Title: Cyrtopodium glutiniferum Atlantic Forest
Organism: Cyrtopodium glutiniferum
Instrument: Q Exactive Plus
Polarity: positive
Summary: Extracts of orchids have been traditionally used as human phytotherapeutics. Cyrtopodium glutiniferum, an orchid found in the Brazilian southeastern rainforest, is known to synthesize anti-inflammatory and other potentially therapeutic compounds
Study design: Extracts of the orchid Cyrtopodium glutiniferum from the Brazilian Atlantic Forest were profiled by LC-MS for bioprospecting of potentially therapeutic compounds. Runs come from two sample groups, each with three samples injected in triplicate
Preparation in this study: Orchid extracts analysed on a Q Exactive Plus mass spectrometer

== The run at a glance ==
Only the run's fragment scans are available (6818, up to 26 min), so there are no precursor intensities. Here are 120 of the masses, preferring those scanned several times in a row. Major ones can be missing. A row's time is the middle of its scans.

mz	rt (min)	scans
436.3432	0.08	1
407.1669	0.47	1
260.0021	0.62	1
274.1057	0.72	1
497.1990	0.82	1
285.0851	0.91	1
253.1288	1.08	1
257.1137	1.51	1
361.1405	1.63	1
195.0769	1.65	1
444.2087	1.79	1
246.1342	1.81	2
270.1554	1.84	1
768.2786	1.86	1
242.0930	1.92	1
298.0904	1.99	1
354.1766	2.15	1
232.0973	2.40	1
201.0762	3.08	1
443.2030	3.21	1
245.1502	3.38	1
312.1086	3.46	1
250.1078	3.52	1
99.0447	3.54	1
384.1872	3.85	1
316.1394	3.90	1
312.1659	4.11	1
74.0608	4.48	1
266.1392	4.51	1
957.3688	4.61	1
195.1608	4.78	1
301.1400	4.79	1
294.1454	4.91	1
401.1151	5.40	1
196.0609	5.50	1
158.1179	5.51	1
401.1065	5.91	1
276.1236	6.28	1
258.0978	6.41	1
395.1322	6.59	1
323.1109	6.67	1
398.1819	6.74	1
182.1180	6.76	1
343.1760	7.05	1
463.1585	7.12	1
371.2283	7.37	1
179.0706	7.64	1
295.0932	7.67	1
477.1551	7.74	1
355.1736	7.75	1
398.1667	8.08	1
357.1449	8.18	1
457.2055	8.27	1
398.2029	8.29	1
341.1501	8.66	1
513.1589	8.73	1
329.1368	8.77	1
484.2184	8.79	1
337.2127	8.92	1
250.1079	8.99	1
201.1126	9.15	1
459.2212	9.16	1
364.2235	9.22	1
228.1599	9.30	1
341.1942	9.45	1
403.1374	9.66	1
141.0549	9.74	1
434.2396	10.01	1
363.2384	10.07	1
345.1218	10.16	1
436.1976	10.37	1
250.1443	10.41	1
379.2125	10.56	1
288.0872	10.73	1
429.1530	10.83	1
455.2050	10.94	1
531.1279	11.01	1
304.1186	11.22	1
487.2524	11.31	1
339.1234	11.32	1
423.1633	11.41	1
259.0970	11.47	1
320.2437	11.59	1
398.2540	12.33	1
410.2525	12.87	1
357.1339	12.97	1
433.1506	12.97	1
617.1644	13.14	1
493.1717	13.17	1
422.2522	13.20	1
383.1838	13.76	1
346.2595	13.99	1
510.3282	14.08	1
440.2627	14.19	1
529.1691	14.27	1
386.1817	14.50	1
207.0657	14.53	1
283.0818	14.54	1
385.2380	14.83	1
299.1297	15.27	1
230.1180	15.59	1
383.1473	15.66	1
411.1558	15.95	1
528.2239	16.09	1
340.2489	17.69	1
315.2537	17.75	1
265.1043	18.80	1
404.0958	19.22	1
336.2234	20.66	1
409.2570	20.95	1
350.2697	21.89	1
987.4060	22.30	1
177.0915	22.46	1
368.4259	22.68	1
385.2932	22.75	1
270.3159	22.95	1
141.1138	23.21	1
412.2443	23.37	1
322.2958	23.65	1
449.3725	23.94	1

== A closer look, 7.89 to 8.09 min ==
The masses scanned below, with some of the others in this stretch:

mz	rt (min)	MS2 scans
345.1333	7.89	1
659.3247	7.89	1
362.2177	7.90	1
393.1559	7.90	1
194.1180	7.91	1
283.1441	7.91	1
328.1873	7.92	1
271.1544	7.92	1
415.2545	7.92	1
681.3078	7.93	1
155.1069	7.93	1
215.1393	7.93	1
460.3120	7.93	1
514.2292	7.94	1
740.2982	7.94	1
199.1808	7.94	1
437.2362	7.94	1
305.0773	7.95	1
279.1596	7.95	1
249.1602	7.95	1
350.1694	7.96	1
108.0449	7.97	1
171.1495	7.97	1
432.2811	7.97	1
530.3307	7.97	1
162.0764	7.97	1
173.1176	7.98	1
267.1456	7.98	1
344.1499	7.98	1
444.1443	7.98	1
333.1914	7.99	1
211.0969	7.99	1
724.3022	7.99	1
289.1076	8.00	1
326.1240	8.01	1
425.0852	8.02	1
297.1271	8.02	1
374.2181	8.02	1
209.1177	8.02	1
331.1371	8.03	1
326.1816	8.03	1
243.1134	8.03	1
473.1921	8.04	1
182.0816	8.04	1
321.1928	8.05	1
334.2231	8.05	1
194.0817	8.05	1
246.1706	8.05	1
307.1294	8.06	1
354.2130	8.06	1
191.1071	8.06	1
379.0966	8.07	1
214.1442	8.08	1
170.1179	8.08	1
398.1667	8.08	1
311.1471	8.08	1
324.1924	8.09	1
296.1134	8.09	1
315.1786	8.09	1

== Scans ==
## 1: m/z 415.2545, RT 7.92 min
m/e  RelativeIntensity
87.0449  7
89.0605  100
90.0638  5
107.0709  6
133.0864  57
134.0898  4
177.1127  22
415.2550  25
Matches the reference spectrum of Nonaethylene glycol. Formula C18H38O10, ion [M+H]+, structure OCCOCCOCCOCCOCCOCCOCCOCCOCCO. No standard was run, so an isomer is possible. Compound class: Organic oxygen compounds > Organooxygen compounds.
Peak assignments: 415.2550 C18H39O10+ (precursor) | 177.1127 C8H17O4+ (*CCOCCOCCOCCO) | 133.0864 C6H13O3+ (*CCOCCOCCO) | 107.0709 C4H11O3+ (*OCCOCCO) | 89.0605 C4H9O2+ (*CCOCCO) | 87.0449 C4H7O2+

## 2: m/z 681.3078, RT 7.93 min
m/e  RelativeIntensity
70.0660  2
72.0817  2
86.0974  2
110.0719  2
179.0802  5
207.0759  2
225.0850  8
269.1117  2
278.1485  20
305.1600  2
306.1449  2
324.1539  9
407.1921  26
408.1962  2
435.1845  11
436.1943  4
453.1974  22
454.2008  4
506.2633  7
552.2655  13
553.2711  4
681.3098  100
Likely formula C28H46N6O12 ([M+Na]+, ion C28H46N6NaO12+). (p = 0.82).
Peak assignments: 681.3098 C28H46N6NaO12+ (precursor) | 552.2655 C23H39N5NaO9+ | 436.1943 C17H30N3O10+ | 305.1600 C13H22N4NaO3+ | 278.1485 C12H21N3NaO3+ | 269.1117 C10H18N2NaO5+ | 179.0802 C7H12N2NaO2+ | 110.0719 C5H8N3+ | 86.0974 C5H12N+ | 72.0817 C4H10N+ | 70.0660 C4H8N+

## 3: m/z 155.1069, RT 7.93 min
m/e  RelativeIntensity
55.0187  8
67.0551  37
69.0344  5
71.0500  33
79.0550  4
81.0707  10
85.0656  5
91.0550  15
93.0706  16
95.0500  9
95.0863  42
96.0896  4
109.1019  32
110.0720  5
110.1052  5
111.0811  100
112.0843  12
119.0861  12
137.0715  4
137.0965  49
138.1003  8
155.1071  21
Ion formula C9H15O2+; adduct and structure open. (p = 1.00).
Peak assignments: 155.1071 C9H15O2+ (precursor) | 137.0965 C9H13O+ (H2O lost) | 119.0861 C9H11+ (2 H2O lost) | 111.0811 C7H11O+ (C2H4O lost) | 109.1019 C8H13+ (CH2O2 lost) | 95.0863 C7H11+ (C2H4O2 lost) | 95.0500 C6H7O+ (C3H8O lost) | 93.0706 C7H9+ (C2H6O2 lost) | 91.0550 C7H7+ | 85.0656 C5H9O+ (C4H6O lost) | 81.0707 C6H9+ (C3H6O2 lost) | 79.0550 C6H7+ (C3H8O2 lost) | 71.0500 C4H7O+ (C5H8O lost) | 69.0344 C4H5O+ (C5H10O lost) | 67.0551 C5H7+ (C4H8O2 lost) | 55.0187 C3H3O+

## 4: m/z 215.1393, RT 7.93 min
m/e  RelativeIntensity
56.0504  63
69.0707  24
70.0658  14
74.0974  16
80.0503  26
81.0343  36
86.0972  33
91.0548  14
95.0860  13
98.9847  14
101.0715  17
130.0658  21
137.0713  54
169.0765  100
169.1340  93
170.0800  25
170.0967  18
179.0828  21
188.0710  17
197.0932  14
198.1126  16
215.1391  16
Likely formula C10H18N2O3 ([M+H]+, ion C10H19N2O3+). (p = 0.96). Class: Carboxylic acids and derivatives.
Peak assignments: 215.1391 C10H19N2O3+ (precursor) | 198.1126 C10H16NO3+ (NH3 lost) | 169.1340 C9H17N2O+ (CH2O2 lost) | 137.0713 C7H9N2O+ | 130.0658 C9H8N+ | 101.0715 C4H9N2O+ | 95.0860 C7H11+ | 91.0548 C7H7+ | 86.0972 C5H12N+ | 81.0343 C5H5O+ | 80.0503 C5H6N+ | 74.0974 C4H12N+ | 70.0658 C4H8N+ | 69.0707 C5H9+ | 56.0504 C3H6N+

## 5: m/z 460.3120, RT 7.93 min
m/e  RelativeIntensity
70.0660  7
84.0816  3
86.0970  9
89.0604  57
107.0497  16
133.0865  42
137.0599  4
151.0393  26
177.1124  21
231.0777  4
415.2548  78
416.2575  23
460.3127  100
Tentative composition C20H46NO10+. (p = 0.90). Class: Organooxygen compounds.
Peak assignments: 460.3127 C20H46NO10+ (precursor) | 177.1124 C8H17O4+ | 151.0393 C8H7O3+ | 137.0599 C8H9O2+ | 133.0865 C6H13O3+ | 107.0497 C7H7O+ | 89.0604 C4H9O2+

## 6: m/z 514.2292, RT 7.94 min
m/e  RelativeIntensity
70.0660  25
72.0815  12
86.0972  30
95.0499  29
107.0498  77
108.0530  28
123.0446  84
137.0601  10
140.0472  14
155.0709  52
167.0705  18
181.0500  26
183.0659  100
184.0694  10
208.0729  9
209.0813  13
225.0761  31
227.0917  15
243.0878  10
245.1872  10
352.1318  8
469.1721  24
Ion formula C24H36NO11+; adduct and structure open. (p = 0.99).
Peak assignments: 469.1721 C22H29O11+ (C2H7N lost) | 243.0878 C11H15O6+ | 227.0917 C11H15O5+ | 225.0761 C11H13O5+ | 209.0813 C11H13O4+ | 183.0659 C9H11O4+ | 181.0500 C9H9O4+ | 167.0705 C9H11O3+ | 155.0709 C8H11O3+ | 140.0472 C7H8O3+• | 137.0601 C8H9O2+ | 123.0446 C7H7O2+ | 107.0498 C7H7O+ | 95.0499 C6H7O+

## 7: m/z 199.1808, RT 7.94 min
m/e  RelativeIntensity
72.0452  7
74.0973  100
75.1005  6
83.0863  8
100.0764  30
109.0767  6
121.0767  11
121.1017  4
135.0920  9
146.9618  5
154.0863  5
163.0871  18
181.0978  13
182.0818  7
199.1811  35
Likely formula C11H22N2O ([M+H]+, ion C11H23N2O+). (p = 0.95). Class: Organic carbonic acids and derivatives.
Structure candidates for C11H22N2O [M+H]+, most likely first: 0.16 3-cyclohexyl-1,1-diethylurea, CCN(CC)C(=O)NC1CCCCC1 | 0.05 3-(cyclopentylmethyl)-1,1-diethylurea, CCN(CC)C(=O)NCC1CCCC1 | 0.79 something else
Peak assignments: 199.1811 C11H23N2O+ (precursor) | 121.1017 C9H13+ | 109.0767 C6H9N2+ | 100.0764 C5H10NO+ (C6H13N lost) | 83.0863 C6H11+ | 74.0973 C4H12N+ | 72.0452 C3H6NO+

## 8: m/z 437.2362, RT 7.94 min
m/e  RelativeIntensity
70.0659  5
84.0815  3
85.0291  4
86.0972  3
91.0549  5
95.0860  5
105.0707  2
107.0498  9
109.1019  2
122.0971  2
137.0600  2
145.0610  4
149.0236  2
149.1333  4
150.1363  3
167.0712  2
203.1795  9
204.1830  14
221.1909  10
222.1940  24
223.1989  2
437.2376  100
Elutes with scan 1, and the two masses fit one molecule, C18H38O10, as [M+H]+ there and [M+Na]+ here. From this scan alone: Small ions: 167.0712 C9H11O3+, 149.1333 C11H17+, 122.0971 C8H12N+, 109.1019 C8H13+, 107.0498 C7H7O+, 105.0707 C8H9+, 95.0860 C7H11+, 91.0549 C7H7+, 86.0972 C5H12N+, 85.0291 C4H5O2+, 84.0815 C5H10N+, 70.0659 C4H8N+.

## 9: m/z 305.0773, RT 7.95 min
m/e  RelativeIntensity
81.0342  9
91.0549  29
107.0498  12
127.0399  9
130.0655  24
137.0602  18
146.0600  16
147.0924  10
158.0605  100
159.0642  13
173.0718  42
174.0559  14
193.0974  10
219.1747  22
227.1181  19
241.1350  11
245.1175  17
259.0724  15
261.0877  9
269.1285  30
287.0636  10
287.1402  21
Losses from the precursor: CH2O2 to 259.0724. Small ions: 158.0605 C10H8NO+, 147.0924 C9H11N2+, 130.0655 C9H8N+, 127.0399 C6H7O3+, 107.0498 C7H7O+, 91.0549 C7H7+, 81.0342 C5H5O+.

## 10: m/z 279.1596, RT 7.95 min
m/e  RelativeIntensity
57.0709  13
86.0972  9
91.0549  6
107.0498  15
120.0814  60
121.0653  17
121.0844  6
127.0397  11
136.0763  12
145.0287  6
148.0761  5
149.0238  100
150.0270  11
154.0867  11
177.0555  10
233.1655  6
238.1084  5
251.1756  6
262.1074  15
Small ions: 149.0238 C8H5O3+, 127.0397 C6H7O3+, 121.0653 C8H9O+, 120.0814 C8H10N+, 107.0498 C7H7O+, 91.0549 C7H7+, 86.0972 C5H12N+.

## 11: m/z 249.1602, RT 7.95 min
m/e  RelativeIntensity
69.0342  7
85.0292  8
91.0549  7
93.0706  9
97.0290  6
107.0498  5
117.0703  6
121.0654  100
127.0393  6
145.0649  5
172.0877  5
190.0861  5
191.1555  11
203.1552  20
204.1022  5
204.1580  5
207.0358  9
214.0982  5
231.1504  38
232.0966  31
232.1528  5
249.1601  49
Ion formula C14H21N2O2+; adduct and structure open. (p = 0.94).
Peak assignments: 249.1601 C14H21N2O2+ (precursor) | 231.1504 C14H19N2O+ (H2O lost) | 204.1022 C12H14NO2+ (C2H7N lost) | 203.1552 C13H19N2+ (CH2O2 lost) | 191.1555 C12H19N2+ (C2H2O2 lost) | 145.0649 C10H9O+ | 121.0654 C8H9O+ | 117.0703 C9H9+ | 107.0498 C7H7O+ | 97.0290 C5H5O2+ | 93.0706 C7H9+ | 91.0549 C7H7+ | 85.0292 C4H5O2+ | 69.0342 C4H5O+

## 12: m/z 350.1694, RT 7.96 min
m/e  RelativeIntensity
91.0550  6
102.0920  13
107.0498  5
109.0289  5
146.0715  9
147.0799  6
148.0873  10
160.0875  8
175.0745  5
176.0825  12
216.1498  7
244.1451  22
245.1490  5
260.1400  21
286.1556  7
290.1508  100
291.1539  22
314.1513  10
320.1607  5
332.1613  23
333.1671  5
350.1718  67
Small ions: 160.0875 C9H10N3+, 148.0873 C8H10N3+, 107.0498 C7H7O+, 102.0920 C5H12NO+, 91.0550 C7H7+. Ranked ion formulas (unconfirmed): C15H25N3NaO5+, score 0.27.

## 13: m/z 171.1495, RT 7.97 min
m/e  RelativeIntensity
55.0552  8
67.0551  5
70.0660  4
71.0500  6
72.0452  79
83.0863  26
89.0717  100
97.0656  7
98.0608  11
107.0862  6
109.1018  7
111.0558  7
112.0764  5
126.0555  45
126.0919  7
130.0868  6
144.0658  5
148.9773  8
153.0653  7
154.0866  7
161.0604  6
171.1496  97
Likely formula C9H18N2O ([M+H]+, ion C9H19N2O+). (p = 0.93).
Structure candidates for C9H18N2O [M+H]+, most likely first: 0.20 3-Cyclohexyl-1,1-dimethylurea, CN(C)C(=O)NC1CCCCC1 | 0.80 something else
Peak assignments: 171.1496 C9H19N2O+ (precursor) | 126.0919 C7H12NO+ (C2H7N lost) | 112.0764 C6H10NO+ (C3H9N lost) | 109.1018 C8H13+ (CH6N2O lost) | 107.0862 C8H11+ | 98.0608 C5H8NO+ (C4H11N lost) | 97.0656 C6H9O+ (C3H10N2 lost) | 89.0717 C3H9N2O+ (C6H10 lost) | 83.0863 C6H11+ (C3H8N2O lost) | 72.0452 C3H6NO+ (C6H13N lost) | 71.0500 C4H7O+ | 70.0660 C4H8N+ | 67.0551 C5H7+ | 55.0552 C4H7+

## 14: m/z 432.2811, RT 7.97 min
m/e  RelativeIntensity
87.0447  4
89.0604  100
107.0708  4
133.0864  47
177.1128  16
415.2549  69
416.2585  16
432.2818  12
Appears at about the same time as scan 1, and the two masses fit one molecule, C18H38O10, as [M+H]+ there and [M+NH4]+ here. Likely Nonaethylene glycol, OCCOCCOCCOCCOCCOCCOCCOCCOCCO (C18H38O10, [M+NH4]+). (p = 0.87). Class: Organooxygen compounds.
Structure candidates for C18H38O10 [M+NH4]+, most likely first: 0.87 Nonaethylene glycol, OCCOCCOCCOCCOCCOCCOCCOCCOCCO | 0.13 something else
Peak assignments: 432.2818 C18H42NO10+ (precursor) | 415.2549 C18H39O10+ (NH3 lost) | 177.1128 C8H17O4+ (*CCOCCOCCOCCO) | 133.0864 C6H13O3+ (*CCOCCOCCO) | 107.0708 C4H11O3+ (*OCCOCCO) | 89.0604 C4H9O2+ (*CCOCCO) | 87.0447 C4H7O2+

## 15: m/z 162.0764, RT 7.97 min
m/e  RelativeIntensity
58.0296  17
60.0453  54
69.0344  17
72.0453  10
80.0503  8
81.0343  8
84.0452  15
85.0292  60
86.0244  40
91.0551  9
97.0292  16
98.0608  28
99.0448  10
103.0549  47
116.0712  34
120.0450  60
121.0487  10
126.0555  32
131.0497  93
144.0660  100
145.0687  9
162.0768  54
Ion formula C6H12NO4+; adduct and structure open. (p = 1.00).
Structure candidates, most likely first: 0.11 2-amino-3,4,5,6-tetrahydroxyhexanal, NC(C=O)C(O)C(O)C(O)CO as [M+H-H2O]+ | 0.05 Glucosamine, NC1C(O)OC(CO)C(O)C1O as [M+H-H2O]+ | 0.03 3-amino-2,3-dideoxy-scyllo-inosose, NC1CC(=O)C(O)C(O)C1O as [M+H]+ | 0.81 something else
Peak assignments: 162.0768 C6H12NO4+ (precursor) | 144.0660 C6H10NO3+ (H2O lost) | 126.0555 C6H8NO2+ (2 H2O lost) | 116.0712 C5H10NO2+ (CH2O2 lost) | 99.0448 C5H7O2+ (CH5NO2 lost) | 98.0608 C5H8NO+ (CH2O2 + H2O lost) | 97.0292 C5H5O2+ | 86.0244 C3H4NO2+ (C3H8O2 lost) | 85.0292 C4H5O2+ (C2H7NO2 lost) | 84.0452 C4H6NO+ (C2H6O3 lost) | 81.0343 C5H5O+ | 80.0503 C5H6N+ | 72.0453 C3H6NO+ (C3H6O3 lost) | 69.0344 C4H5O+ (C2H7NO3 lost) | 60.0453 C2H6NO+ | 58.0296 C2H4NO+

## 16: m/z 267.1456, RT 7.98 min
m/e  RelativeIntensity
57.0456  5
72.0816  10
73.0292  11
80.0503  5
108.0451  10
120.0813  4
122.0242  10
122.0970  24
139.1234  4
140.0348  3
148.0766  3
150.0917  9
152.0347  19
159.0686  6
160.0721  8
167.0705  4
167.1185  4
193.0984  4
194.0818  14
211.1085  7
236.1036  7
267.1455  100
Losses from the precursor: CH5N to 236.1036. Ranked ion formulas (unconfirmed): C12H19N4O3+, score 0.77. Top candidate: [M+H]+ of C12H18N4O3. Assuming C12H19N4O3+: fragment formulas: 236.1036 C11H14N3O3+, 211.1085 C10H15N2O3+, 194.0818 C10H12NO3+, 193.0984 C10H13N2O2+, 167.1185 C9H15N2O+, 167.0705 C9H11O3+, 160.0721 C5H10N3O3+, 152.0347 C7H6NO3+, 150.0917 C9H12NO+, 148.0766 C9H10NO+, 140.0348 C6H6NO3+, 139.1234 C8H15N2+, 122.0970 C8H12N+, 122.0242 C6H4NO2+, 120.0813 C8H10N+, 108.0451 C6H6NO+, 80.0503 C5H6N+, 73.0292 C3H5O2+, 72.0816 C4H10N+, 57.0456 C2H5N2+.

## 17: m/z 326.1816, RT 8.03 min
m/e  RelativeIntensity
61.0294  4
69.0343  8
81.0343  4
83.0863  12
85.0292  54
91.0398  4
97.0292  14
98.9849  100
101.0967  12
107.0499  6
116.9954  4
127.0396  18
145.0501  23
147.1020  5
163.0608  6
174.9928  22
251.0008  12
Likely formula C13H24O8 ([M+NH4]+, ion C13H28NO8+). Some main peaks are unassigned, so the spectrum may be mixed.

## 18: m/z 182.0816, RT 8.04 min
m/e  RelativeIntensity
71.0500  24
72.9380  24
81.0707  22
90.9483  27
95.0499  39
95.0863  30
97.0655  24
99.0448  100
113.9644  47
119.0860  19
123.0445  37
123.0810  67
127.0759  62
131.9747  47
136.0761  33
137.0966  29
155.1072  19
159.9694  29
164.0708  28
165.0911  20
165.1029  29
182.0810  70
Ion formula C9H12NO3+; adduct and structure open. (p = 0.99).
Peak assignments: 182.0810 C9H12NO3+ (precursor) | 164.0708 C9H10NO2+ (H2O lost) | 136.0761 C8H10NO+ (CH2O2 lost) | 127.0759 C7H11O2+ (C2HNO lost) | 123.0810 C8H11O+ (CHNO2 lost) | 123.0445 C7H7O2+ (C2H5NO lost) | 99.0448 C5H7O2+ (C4H5NO lost) | 97.0655 C6H9O+ (C3H3NO2 lost) | 95.0863 C7H11+ (C2HNO3 lost) | 95.0499 C6H7O+ (C3H5NO2 lost) | 81.0707 C6H9+ | 71.0500 C4H7O+

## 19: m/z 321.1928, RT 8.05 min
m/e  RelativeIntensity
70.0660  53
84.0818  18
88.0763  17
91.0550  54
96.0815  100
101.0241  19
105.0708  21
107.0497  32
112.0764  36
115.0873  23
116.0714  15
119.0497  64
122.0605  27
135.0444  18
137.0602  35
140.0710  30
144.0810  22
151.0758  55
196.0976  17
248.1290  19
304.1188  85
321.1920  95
Small ions: 140.0710 C7H10NO2+, 122.0605 C7H8NO+, 116.0714 C5H10NO2+, 115.0873 C5H11N2O+, 112.0764 C6H10NO+, 107.0497 C7H7O+, 105.0708 C8H9+, 101.0241 C4H5O3+, 96.0815 C6H10N+, 91.0550 C7H7+, 88.0763 C4H10NO+, 70.0660 C4H8N+.

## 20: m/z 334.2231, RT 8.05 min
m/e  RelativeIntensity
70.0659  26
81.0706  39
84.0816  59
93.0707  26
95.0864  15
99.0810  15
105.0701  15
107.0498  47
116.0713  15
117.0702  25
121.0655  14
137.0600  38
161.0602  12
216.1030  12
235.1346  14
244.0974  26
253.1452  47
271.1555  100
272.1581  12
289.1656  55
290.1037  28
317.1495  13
Tentative composition C16H32NO6+. A better scan would help confirm this. (p = 0.82).
Peak assignments: 289.1656 C14H25O6+ (C2H7N lost) | 271.1555 C14H23O5+ | 253.1452 C14H21O4+ | 235.1346 C14H19O3+ | 161.0602 C10H9O2+ | 137.0600 C8H9O2+ | 121.0655 C8H9O+ | 117.0702 C9H9+ | 116.0713 C5H10NO2+ | 107.0498 C7H7O+ | 105.0701 C8H9+ | 99.0810 C6H11O+ | 95.0864 C7H11+ | 93.0707 C7H9+ | 84.0816 C5H10N+ | 81.0706 C6H9+ | 70.0659 C4H8N+

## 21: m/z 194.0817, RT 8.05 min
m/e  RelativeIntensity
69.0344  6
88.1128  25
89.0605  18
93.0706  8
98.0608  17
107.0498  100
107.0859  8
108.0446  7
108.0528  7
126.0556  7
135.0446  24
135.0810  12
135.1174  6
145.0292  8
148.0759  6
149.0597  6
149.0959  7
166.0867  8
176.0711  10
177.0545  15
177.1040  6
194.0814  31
Ion formula C10H12NO3+; adduct and structure open. (p = 1.00).
Peak assignments: 194.0814 C10H12NO3+ (precursor) | 176.0711 C10H10NO2+ (H2O lost) | 166.0867 C9H12NO2+ (CO lost) | 149.0597 C9H9O2+ (CH3NO lost) | 148.0759 C9H10NO+ (CH2O2 lost) | 145.0292 C9H5O2+ | 135.0810 C9H11O+ (CHNO2 lost) | 135.0446 C8H7O2+ (C2H5NO lost) | 126.0556 C6H8NO2+ (C4H4O lost) | 108.0446 C6H6NO+ (C4H6O2 lost) | 107.0859 C8H11+ (C2HNO3 lost) | 107.0498 C7H7O+ (C3H5NO2 lost) | 98.0608 C5H8NO+ (C5H4O2 lost) | 93.0706 C7H9+ | 89.0605 C4H9O2+ | 69.0344 C4H5O+

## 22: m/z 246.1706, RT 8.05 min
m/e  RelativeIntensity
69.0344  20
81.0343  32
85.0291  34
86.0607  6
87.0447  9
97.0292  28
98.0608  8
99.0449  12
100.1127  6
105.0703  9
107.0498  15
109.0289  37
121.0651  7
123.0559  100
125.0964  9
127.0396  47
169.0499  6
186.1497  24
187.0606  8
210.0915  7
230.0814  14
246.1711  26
Losses from the precursor: C2H4O2 to 186.1497. Small ions: 125.0964 C8H13O+, 100.1127 C6H14N+, 99.0449 C5H7O2+, 98.0608 C5H8NO+, 87.0447 C4H7O2+, 86.0607 C4H8NO+, 85.0291 C4H5O2+.

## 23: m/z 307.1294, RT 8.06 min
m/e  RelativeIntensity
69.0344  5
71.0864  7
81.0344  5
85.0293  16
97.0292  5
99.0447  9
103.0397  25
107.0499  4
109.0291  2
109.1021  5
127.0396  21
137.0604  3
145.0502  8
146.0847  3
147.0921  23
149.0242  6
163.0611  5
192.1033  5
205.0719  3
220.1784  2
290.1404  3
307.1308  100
Tentative composition C15H19N2O5+. (p = 0.79).
Peak assignments: 307.1308 C15H19N2O5+ (precursor) | 192.1033 C11H14NO2+ | 163.0611 C6H11O5+ | 149.0242 C8H5O3+ | 147.0921 C9H11N2+ | 146.0847 C9H10N2+• | 145.0502 C6H9O4+ | 137.0604 C8H9O2+ | 127.0396 C6H7O3+ | 109.1021 C8H13+ | 109.0291 C6H5O2+ | 107.0499 C7H7O+ | 103.0397 C4H7O3+ | 99.0447 C5H7O2+ | 97.0292 C5H5O2+ | 85.0293 C4H5O2+ | 81.0344 C5H5O+ | 71.0864 C5H11+ | 69.0344 C4H5O+

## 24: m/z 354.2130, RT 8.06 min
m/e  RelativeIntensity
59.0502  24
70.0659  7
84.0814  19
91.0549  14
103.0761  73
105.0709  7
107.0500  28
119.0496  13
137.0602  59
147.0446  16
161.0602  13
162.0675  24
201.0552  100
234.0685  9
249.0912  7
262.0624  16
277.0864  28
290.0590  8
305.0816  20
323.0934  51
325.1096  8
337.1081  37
Tentative composition C15H32NO8+. Another ion of the same compound would help confirm this. (p = 0.57).
Peak assignments: 162.0675 C10H10O2+• | 161.0602 C10H9O2+ | 147.0446 C9H7O2+ | 137.0602 C8H9O2+ | 119.0496 C8H7O+ | 107.0500 C7H7O+ | 105.0709 C8H9+ | 103.0761 C5H11O2+ | 91.0549 C7H7+ | 84.0814 C5H10N+ | 70.0659 C4H8N+ | 59.0502 C3H7O+

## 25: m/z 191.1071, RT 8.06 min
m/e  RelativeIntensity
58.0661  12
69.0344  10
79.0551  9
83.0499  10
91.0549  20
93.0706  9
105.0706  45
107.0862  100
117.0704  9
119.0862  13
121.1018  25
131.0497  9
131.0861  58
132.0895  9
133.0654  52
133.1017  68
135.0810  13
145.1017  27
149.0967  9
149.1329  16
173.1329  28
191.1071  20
Ion formula C12H15O2+; adduct and structure open. (p = 1.00).
Peak assignments: 191.1071 C12H15O2+ (precursor) | 149.0967 C10H13O+ (C2H2O lost) | 145.1017 C11H13+ (CH2O2 lost) | 135.0810 C9H11O+ (C3H4O lost) | 133.1017 C10H13+ (C2H2O2 lost) | 133.0654 C9H9O+ (C3H6O lost) | 131.0861 C10H11+ (C2H4O2 lost) | 131.0497 C9H7O+ (C3H8O lost) | 121.1018 C9H13+ (C3H2O2 lost) | 119.0862 C9H11+ (C3H4O2 lost) | 117.0704 C9H9+ (C3H6O2 lost) | 107.0862 C8H11+ (C4H4O2 lost) | 105.0706 C8H9+ (C4H6O2 lost) | 93.0706 C7H9+ (C5H6O2 lost) | 91.0549 C7H7+ | 83.0499 C5H7O+ | 79.0551 C6H7+ | 69.0344 C4H5O+

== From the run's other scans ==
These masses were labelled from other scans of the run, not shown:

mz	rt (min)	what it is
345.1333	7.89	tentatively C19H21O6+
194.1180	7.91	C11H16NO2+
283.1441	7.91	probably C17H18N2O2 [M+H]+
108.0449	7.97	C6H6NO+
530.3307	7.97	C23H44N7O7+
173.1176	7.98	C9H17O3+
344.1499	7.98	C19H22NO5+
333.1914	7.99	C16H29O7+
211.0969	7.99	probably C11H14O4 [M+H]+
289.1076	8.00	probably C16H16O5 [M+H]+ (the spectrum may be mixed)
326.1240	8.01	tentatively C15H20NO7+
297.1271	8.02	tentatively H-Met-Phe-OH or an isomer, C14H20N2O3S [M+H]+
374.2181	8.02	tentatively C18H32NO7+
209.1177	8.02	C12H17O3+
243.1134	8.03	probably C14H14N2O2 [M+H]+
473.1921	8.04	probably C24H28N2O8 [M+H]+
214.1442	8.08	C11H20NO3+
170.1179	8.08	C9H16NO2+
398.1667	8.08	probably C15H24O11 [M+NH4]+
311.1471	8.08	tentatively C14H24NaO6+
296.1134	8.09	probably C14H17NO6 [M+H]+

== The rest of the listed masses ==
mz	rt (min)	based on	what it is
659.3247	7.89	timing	probably [M+H]+ of the molecule that gives 681.3078 (C28H46N6O12)
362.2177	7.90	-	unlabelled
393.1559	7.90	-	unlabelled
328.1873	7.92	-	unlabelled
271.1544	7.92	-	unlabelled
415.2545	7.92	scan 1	putatively Nonaethylene glycol, C18H38O10 [M+H]+, usually a lab contaminant
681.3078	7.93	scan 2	probably C28H46N6O12 [M+Na]+
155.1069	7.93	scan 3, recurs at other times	C9H15O2+ (perhaps background, or a peak's tail)
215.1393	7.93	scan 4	probably C10H18N2O3 [M+H]+
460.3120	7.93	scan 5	tentatively C20H46NO10+
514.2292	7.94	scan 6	C24H36NO11+
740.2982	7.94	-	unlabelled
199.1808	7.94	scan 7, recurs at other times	probably C11H22N2O [M+H]+ (perhaps background, or a peak's tail)
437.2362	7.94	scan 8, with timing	probably [M+Na]+ of the molecule that gives 415.2545 (putatively Nonaethylene glycol), usually a lab contaminant
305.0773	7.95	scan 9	unlabelled
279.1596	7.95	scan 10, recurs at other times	unlabelled (perhaps background, or a peak's tail)
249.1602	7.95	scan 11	C14H21N2O2+
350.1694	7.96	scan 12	unlabelled
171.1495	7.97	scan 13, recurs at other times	probably C9H18N2O [M+H]+ (perhaps background, or a peak's tail)
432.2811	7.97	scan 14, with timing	probably [M+NH4]+ of the molecule that gives 415.2545 (putatively Nonaethylene glycol), usually a lab contaminant
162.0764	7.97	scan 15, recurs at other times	C6H12NO4+ (perhaps background, or a peak's tail)
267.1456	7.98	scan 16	unlabelled
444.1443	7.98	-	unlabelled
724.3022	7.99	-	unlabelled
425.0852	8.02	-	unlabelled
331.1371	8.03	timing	probably [M+Na]+ of the molecule that gives 326.1816 (C13H24O8)
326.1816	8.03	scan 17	probably C13H24O8 [M+NH4]+ (the spectrum may be mixed)
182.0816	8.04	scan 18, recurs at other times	C9H12NO3+ (perhaps background, or a peak's tail)
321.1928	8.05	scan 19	unlabelled
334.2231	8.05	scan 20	tentatively C16H32NO6+
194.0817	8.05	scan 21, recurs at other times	C10H12NO3+ (perhaps background, or a peak's tail)
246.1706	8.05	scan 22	unlabelled
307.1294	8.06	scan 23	tentatively C15H19N2O5+
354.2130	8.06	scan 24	tentatively C15H32NO8+
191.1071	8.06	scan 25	C12H15O2+
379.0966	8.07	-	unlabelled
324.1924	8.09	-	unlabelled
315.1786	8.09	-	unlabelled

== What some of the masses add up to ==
- At 7.92 min, 3 masses probably come from one molecule, putatively Nonaethylene glycol (C18H38O10), usually a lab contaminant: 415.2545 [M+H]+, 437.2362 [M+Na]+ and 432.2811 [M+NH4]+.
- At 7.93 min, 2 masses probably come from one molecule, C28H46N6O12: 681.3078 [M+Na]+ and 659.3247 [M+H]+.
- At 8.03 min, 2 masses probably come from one molecule, C13H24O8: 326.1816 [M+NH4]+ and 331.1371 [M+Na]+.